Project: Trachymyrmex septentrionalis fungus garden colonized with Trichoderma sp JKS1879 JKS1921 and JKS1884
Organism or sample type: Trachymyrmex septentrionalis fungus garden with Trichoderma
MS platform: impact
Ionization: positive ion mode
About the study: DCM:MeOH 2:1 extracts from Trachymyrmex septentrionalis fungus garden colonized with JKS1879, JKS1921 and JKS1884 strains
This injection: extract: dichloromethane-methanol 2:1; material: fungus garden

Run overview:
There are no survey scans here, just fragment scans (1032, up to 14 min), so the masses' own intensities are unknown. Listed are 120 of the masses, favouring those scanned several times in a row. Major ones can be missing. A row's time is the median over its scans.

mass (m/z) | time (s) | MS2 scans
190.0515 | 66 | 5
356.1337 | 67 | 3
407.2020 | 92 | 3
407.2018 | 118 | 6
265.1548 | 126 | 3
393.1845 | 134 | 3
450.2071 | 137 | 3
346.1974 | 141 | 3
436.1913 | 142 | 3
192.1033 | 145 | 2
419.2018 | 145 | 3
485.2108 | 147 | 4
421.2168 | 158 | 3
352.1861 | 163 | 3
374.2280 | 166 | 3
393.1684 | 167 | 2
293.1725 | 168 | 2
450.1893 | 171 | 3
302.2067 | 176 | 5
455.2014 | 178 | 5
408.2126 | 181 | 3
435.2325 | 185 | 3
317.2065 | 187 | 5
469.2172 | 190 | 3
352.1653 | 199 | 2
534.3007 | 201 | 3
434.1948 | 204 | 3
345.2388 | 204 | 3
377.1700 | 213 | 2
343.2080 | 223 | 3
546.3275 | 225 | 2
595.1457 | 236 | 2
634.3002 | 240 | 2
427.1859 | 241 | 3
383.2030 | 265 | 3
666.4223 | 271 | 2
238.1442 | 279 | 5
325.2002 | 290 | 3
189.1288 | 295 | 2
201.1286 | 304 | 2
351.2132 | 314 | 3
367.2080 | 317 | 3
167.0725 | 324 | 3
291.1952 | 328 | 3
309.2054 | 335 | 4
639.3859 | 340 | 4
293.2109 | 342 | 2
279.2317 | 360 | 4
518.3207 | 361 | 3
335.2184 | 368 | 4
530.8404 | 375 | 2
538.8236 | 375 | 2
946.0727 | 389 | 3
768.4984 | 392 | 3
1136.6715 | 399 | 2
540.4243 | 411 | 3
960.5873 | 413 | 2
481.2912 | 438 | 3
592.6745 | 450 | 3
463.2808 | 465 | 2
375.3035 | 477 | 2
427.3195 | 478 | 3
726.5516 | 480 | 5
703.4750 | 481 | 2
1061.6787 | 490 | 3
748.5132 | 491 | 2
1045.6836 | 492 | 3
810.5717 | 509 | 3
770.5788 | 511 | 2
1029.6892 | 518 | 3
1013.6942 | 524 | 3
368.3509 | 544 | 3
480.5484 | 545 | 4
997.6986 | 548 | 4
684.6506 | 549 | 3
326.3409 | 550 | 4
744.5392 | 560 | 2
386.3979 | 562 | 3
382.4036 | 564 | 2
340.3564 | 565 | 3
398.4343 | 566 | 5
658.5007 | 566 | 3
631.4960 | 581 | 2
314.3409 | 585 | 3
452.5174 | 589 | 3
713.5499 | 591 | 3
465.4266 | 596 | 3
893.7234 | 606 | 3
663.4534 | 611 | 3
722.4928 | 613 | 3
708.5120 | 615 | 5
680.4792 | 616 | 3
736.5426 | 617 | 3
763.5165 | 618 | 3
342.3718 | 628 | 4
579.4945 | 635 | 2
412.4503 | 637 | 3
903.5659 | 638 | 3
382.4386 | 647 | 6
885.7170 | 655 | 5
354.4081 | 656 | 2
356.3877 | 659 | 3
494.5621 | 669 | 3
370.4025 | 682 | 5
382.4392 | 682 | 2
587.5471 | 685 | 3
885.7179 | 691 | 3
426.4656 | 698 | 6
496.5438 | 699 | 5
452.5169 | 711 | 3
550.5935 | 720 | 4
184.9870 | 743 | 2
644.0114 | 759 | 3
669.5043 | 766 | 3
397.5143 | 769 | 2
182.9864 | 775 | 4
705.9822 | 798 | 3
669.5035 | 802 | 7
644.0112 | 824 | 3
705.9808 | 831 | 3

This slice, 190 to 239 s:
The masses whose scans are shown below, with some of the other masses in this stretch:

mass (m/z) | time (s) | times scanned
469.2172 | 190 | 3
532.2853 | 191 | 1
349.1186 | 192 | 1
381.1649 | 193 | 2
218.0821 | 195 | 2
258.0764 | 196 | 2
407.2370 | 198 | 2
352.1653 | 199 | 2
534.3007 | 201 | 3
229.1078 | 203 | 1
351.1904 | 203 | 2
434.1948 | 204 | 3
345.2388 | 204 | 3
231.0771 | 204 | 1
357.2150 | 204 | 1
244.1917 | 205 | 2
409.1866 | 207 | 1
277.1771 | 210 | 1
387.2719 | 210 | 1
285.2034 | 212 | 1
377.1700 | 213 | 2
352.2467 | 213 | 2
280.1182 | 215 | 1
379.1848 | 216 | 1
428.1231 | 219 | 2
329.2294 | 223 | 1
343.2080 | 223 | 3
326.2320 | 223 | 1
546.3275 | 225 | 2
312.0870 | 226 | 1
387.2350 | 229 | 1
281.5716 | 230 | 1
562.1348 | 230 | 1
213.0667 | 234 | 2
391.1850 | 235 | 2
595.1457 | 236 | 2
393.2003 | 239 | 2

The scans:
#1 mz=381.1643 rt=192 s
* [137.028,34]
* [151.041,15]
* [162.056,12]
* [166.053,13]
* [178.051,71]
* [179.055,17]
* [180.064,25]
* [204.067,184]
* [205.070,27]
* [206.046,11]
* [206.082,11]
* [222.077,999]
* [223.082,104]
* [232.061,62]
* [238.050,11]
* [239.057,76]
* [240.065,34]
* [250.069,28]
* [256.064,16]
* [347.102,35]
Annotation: Ion C18H25N2O7+, likely [M+H]+ of C18H24N2O7; structure open.
Peaks:
- 178.051 C9H8NO3+
- 204.067 C11H10NO3+
- 222.077 C11H12NO4+
- 232.061 C12H10NO4+
- 239.057 C11H11O6+

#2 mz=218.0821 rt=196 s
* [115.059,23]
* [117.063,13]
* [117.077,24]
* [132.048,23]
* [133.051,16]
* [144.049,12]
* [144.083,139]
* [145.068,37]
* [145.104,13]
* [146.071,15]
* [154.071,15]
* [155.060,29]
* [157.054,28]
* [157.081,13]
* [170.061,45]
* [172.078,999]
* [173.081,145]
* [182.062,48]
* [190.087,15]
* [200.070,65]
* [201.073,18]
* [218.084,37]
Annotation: Ion C12H12NO3+, likely [M+H]+ of C12H11NO3; structure open.
Peaks:
- 144.083 C10H10N+ (C2H2O3 lost)
- 170.061 C11H8NO+ (CH4O2 lost)
- 172.078 C11H10NO+ (CH2O2 lost)
- 182.062 C12H8NO+ (2 H2O lost)
- 218.084 precursor

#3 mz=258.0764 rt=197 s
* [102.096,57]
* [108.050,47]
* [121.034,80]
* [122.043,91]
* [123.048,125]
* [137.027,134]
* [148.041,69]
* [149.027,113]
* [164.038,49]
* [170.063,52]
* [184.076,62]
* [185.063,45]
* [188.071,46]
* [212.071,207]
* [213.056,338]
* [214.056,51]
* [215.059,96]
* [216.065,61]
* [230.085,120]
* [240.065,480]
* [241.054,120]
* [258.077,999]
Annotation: Ion C14H12NO4+, likely [M+H]+ of C14H11NO4; structure open.
Peaks:
- 148.041 C8H6NO2+
- 184.076 C12H10NO+ (C2H2O3 lost)
- 188.071 C11H10NO2+ (C3H2O2 lost)
- 212.071 C13H10NO2+ (CH2O2 lost)
- 213.056 C13H9O3+ (CH3NO lost)
- 240.065 C14H10NO3+ (H2O lost)
- 258.077 precursor
Candidates for C14H11NO4 [M+H]+, with the chance of each:
- Clitocybin A, O=C1c2cc(O)cc(O)c2CN1c1ccc(O)cc1, p=15%
- other, p=85%

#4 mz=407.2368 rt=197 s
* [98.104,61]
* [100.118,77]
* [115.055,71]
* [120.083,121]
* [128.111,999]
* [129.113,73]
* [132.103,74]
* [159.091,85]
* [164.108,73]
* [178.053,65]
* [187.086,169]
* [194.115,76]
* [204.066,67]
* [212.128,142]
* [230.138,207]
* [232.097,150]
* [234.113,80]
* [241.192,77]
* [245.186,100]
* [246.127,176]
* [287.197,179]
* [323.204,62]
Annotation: Ion formula probably C18H35N2O8+. Some main peaks are unassigned, so the spectrum may be mixed.

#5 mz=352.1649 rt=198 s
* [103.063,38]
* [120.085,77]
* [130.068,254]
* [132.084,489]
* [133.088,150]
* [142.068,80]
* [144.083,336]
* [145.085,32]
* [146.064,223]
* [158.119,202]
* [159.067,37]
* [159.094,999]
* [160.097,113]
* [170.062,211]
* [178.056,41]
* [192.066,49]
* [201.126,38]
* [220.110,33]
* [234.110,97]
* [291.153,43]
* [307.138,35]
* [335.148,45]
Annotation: Composition C20H22N3O3+; not identified further. This scan alone may not settle the call.

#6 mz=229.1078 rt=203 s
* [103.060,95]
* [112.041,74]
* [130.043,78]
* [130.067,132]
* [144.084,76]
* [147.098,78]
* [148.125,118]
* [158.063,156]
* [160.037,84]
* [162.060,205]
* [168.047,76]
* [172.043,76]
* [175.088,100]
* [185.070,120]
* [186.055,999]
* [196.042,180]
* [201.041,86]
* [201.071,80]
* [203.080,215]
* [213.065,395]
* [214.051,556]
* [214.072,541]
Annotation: Small ions: 130.067 C9H8N+.

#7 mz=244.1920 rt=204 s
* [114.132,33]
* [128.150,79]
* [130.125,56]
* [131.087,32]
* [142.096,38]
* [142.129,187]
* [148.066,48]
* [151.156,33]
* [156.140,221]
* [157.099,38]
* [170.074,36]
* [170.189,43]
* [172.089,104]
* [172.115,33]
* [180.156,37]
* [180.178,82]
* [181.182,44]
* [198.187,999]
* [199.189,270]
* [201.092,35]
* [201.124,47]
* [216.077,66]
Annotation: Ion formula probably C13H26NO3+. Likely class: Carboxylic acids and derivatives. This scan alone may not settle the call.
Peaks:
- 156.140 C9H18NO+ (C4H8O2 lost)
- 198.187 C12H24NO+ (CH2O2 lost)

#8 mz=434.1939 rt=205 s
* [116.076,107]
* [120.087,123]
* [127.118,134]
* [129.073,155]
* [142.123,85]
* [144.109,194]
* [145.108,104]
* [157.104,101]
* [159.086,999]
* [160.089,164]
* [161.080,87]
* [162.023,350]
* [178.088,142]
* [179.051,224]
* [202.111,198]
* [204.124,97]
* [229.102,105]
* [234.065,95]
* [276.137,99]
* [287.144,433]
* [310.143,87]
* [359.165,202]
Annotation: Composition C18H32N3O7S+; not identified further. This scan alone may not settle the call.

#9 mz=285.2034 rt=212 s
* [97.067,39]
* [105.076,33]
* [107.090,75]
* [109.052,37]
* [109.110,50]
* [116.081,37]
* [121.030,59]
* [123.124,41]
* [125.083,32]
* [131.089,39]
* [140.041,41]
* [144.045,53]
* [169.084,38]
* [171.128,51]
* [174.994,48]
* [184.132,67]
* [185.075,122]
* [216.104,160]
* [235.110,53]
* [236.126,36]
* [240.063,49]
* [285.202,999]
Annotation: Small ions: 97.067 C6H9O+.

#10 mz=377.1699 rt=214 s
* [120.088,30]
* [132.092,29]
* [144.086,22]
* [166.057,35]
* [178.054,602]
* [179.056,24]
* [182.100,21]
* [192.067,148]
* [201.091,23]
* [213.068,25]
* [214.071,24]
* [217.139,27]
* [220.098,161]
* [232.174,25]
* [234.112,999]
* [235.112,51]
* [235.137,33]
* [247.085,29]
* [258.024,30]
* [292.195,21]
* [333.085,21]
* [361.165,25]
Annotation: Ion C19H25N2O6+, likely [M+H]+ of C19H24N2O6; structure open.
Peaks:
- 192.067 C10H10NO3+
- 220.098 C12H14NO3+
- 235.112 C17H15O+
Candidates for C19H24N2O6 [M+H]+, with the chance of each:
- CC(C)CC(C(=O)N1CCCC1C(=O)O)N1Cc2c(O)cc(O)cc2C1=O (in silico), p=18%
- other, p=82%

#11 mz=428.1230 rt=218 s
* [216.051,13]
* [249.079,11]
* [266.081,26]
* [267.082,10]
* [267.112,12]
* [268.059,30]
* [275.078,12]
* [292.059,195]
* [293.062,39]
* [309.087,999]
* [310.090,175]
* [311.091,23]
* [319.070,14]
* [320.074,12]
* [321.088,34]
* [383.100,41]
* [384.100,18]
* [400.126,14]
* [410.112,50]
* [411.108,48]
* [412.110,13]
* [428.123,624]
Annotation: Ion formula probably C24H18N3O5+.
Peaks:
- 309.087 C17H13N2O4+
- 428.123 precursor

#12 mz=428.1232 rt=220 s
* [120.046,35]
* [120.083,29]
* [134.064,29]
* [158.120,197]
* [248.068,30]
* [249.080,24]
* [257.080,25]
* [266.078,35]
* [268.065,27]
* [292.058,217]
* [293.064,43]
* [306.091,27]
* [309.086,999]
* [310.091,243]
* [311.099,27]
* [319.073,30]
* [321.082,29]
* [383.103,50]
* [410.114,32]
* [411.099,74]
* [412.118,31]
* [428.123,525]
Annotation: Ion formula probably C24H18N3O5+.
Peaks:
- 309.086 C17H13N2O4+
- 383.103 C23H15N2O4+ (CH3NO lost)
- 411.099 C24H15N2O5+ (NH3 lost)
- 428.123 precursor

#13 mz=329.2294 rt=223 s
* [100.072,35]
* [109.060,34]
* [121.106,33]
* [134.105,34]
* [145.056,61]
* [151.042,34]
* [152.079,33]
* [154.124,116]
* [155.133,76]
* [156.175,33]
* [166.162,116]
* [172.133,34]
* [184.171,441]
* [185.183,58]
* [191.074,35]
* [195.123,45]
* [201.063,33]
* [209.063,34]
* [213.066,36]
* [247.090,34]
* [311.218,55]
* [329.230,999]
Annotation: Small ions: 156.175 C10H22N+, 154.124 C9H16NO+.

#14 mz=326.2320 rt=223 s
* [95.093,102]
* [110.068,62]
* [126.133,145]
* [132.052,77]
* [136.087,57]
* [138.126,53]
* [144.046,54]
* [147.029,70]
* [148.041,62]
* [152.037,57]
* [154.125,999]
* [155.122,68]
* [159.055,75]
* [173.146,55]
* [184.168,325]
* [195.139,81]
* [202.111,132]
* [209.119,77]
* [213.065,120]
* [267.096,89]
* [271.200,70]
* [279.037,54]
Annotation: Ion formula probably C18H32NO4+. Some main peaks are unassigned, so the spectrum may be mixed.

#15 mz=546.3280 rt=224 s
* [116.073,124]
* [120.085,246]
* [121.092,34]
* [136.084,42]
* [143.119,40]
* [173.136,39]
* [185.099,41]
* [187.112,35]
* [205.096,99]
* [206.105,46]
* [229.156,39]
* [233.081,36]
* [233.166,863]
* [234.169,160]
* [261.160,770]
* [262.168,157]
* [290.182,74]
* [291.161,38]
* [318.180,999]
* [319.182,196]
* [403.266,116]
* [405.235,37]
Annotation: Ion C28H44N5O6+, likely [M+H]+ of C28H43N5O6; structure open. Likely class: Polypeptides.
Peaks:
- 233.166 C14H21N2O+
- 261.160 C15H21N2O2+
- 290.182 C11H24N5O4+
- 403.266 C26H33N3O+•

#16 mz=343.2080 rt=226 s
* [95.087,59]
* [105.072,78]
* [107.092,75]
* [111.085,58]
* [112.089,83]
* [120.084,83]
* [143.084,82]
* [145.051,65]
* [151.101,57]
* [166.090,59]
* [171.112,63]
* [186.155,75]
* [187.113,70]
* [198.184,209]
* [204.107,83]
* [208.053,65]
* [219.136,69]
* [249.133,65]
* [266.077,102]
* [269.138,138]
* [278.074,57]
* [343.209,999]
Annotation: Small ions: 95.087 C7H11+.

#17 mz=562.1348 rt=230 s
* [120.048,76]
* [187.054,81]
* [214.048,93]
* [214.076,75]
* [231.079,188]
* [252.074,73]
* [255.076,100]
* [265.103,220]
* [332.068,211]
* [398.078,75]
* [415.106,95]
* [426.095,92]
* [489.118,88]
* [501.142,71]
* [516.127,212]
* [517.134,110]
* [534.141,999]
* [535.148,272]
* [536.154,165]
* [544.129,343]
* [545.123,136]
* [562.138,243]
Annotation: Neutral losses: H2O to 544.129, CO to 534.141.

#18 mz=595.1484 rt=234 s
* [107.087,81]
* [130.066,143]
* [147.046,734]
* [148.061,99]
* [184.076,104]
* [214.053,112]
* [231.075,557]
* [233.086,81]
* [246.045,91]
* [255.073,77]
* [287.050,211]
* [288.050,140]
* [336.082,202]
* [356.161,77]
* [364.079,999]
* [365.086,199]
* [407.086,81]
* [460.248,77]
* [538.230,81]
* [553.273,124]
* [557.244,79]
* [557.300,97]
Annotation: Ion formula probably C30H27O13+. This scan alone may not settle the call.

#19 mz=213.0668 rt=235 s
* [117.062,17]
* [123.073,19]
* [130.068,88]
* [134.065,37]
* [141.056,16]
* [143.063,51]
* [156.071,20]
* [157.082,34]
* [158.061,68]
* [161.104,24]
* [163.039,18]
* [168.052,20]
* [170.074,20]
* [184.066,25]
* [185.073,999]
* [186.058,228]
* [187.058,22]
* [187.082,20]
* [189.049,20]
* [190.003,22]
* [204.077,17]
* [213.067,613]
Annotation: Ion formula probably C12H9N2O2+. This spectrum alone may not be enough to confirm it.
Peaks:
- 158.061 C10H8NO+ (C2HNO lost)
- 185.073 C11H9N2O+ (CO lost)
- 213.067 precursor
Candidates for C12H8N2O2 [M+H]+, with the chance of each:
- 2-Amino-3H-phenoxazin-3-one, Nc1cc2nc3ccccc3oc-2cc1=O, p=49%
- other, p=51%

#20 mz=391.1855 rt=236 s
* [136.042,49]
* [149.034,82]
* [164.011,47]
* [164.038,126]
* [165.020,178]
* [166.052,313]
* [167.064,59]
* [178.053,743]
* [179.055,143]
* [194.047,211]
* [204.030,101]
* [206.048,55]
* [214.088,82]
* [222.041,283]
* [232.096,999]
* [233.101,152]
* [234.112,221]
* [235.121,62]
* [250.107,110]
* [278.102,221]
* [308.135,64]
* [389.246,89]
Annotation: Ion formula probably C20H27N2O6+.
Peaks:
- 165.020 C8H5O4+
- 166.052 C11H6N2+•
- 194.047 C9H8NO4+
- 204.030 C10H6NO4+
- 214.088 C13H12NO2+
- 222.041 C10H8NO5+
- 232.096 C13H14NO3+
- 234.112 C13H16NO3+
- 235.121 C10H19O6+
- 250.107 C13H16NO4+
- 278.102 C14H16NO5+

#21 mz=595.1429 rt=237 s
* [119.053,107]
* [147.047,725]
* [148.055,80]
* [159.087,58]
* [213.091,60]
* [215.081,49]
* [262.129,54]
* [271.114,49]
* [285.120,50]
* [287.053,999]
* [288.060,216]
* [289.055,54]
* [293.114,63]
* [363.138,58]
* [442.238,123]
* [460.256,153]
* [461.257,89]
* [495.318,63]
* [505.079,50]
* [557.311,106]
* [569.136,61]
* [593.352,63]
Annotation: Composition C30H27O13+; not identified further. This scan alone may not settle the call. Some main peaks are unassigned, so the spectrum may be mixed.

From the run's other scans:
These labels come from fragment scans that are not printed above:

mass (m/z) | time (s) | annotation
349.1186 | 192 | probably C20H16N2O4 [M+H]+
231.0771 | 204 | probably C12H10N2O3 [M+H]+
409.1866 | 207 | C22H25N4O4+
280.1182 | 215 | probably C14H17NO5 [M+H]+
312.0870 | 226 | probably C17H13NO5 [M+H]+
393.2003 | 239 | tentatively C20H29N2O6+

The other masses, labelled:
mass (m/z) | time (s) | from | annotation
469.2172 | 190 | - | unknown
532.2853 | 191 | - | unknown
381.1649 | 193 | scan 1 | probably C18H24N2O7 [M+H]+
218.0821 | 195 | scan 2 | probably C12H11NO3 [M+H]+
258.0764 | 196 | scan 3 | probably C14H11NO4 [M+H]+
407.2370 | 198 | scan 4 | tentatively C18H35N2O8+ (the spectrum may be mixed)
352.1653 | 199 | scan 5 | probably C20H22N3O3+
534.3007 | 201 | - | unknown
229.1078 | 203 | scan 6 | unknown
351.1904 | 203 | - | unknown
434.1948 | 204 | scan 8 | probably C18H32N3O7S+
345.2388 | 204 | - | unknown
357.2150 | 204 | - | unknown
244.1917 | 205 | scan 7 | tentatively C13H26NO3+
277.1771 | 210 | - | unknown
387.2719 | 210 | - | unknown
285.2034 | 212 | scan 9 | unknown
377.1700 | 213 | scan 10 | probably C19H24N2O6 [M+H]+
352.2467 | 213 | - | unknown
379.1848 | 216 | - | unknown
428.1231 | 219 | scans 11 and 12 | tentatively C24H18N3O5+
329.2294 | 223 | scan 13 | unknown
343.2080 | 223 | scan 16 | unknown
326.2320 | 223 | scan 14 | tentatively C18H32NO4+ (the spectrum may be mixed)
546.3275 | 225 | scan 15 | probably C28H43N5O6 [M+H]+
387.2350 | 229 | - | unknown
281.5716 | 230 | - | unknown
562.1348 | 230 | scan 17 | unknown
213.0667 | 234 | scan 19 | tentatively C12H9N2O2+
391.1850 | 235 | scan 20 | tentatively C20H27N2O6+
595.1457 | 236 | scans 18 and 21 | tentatively C30H27O13+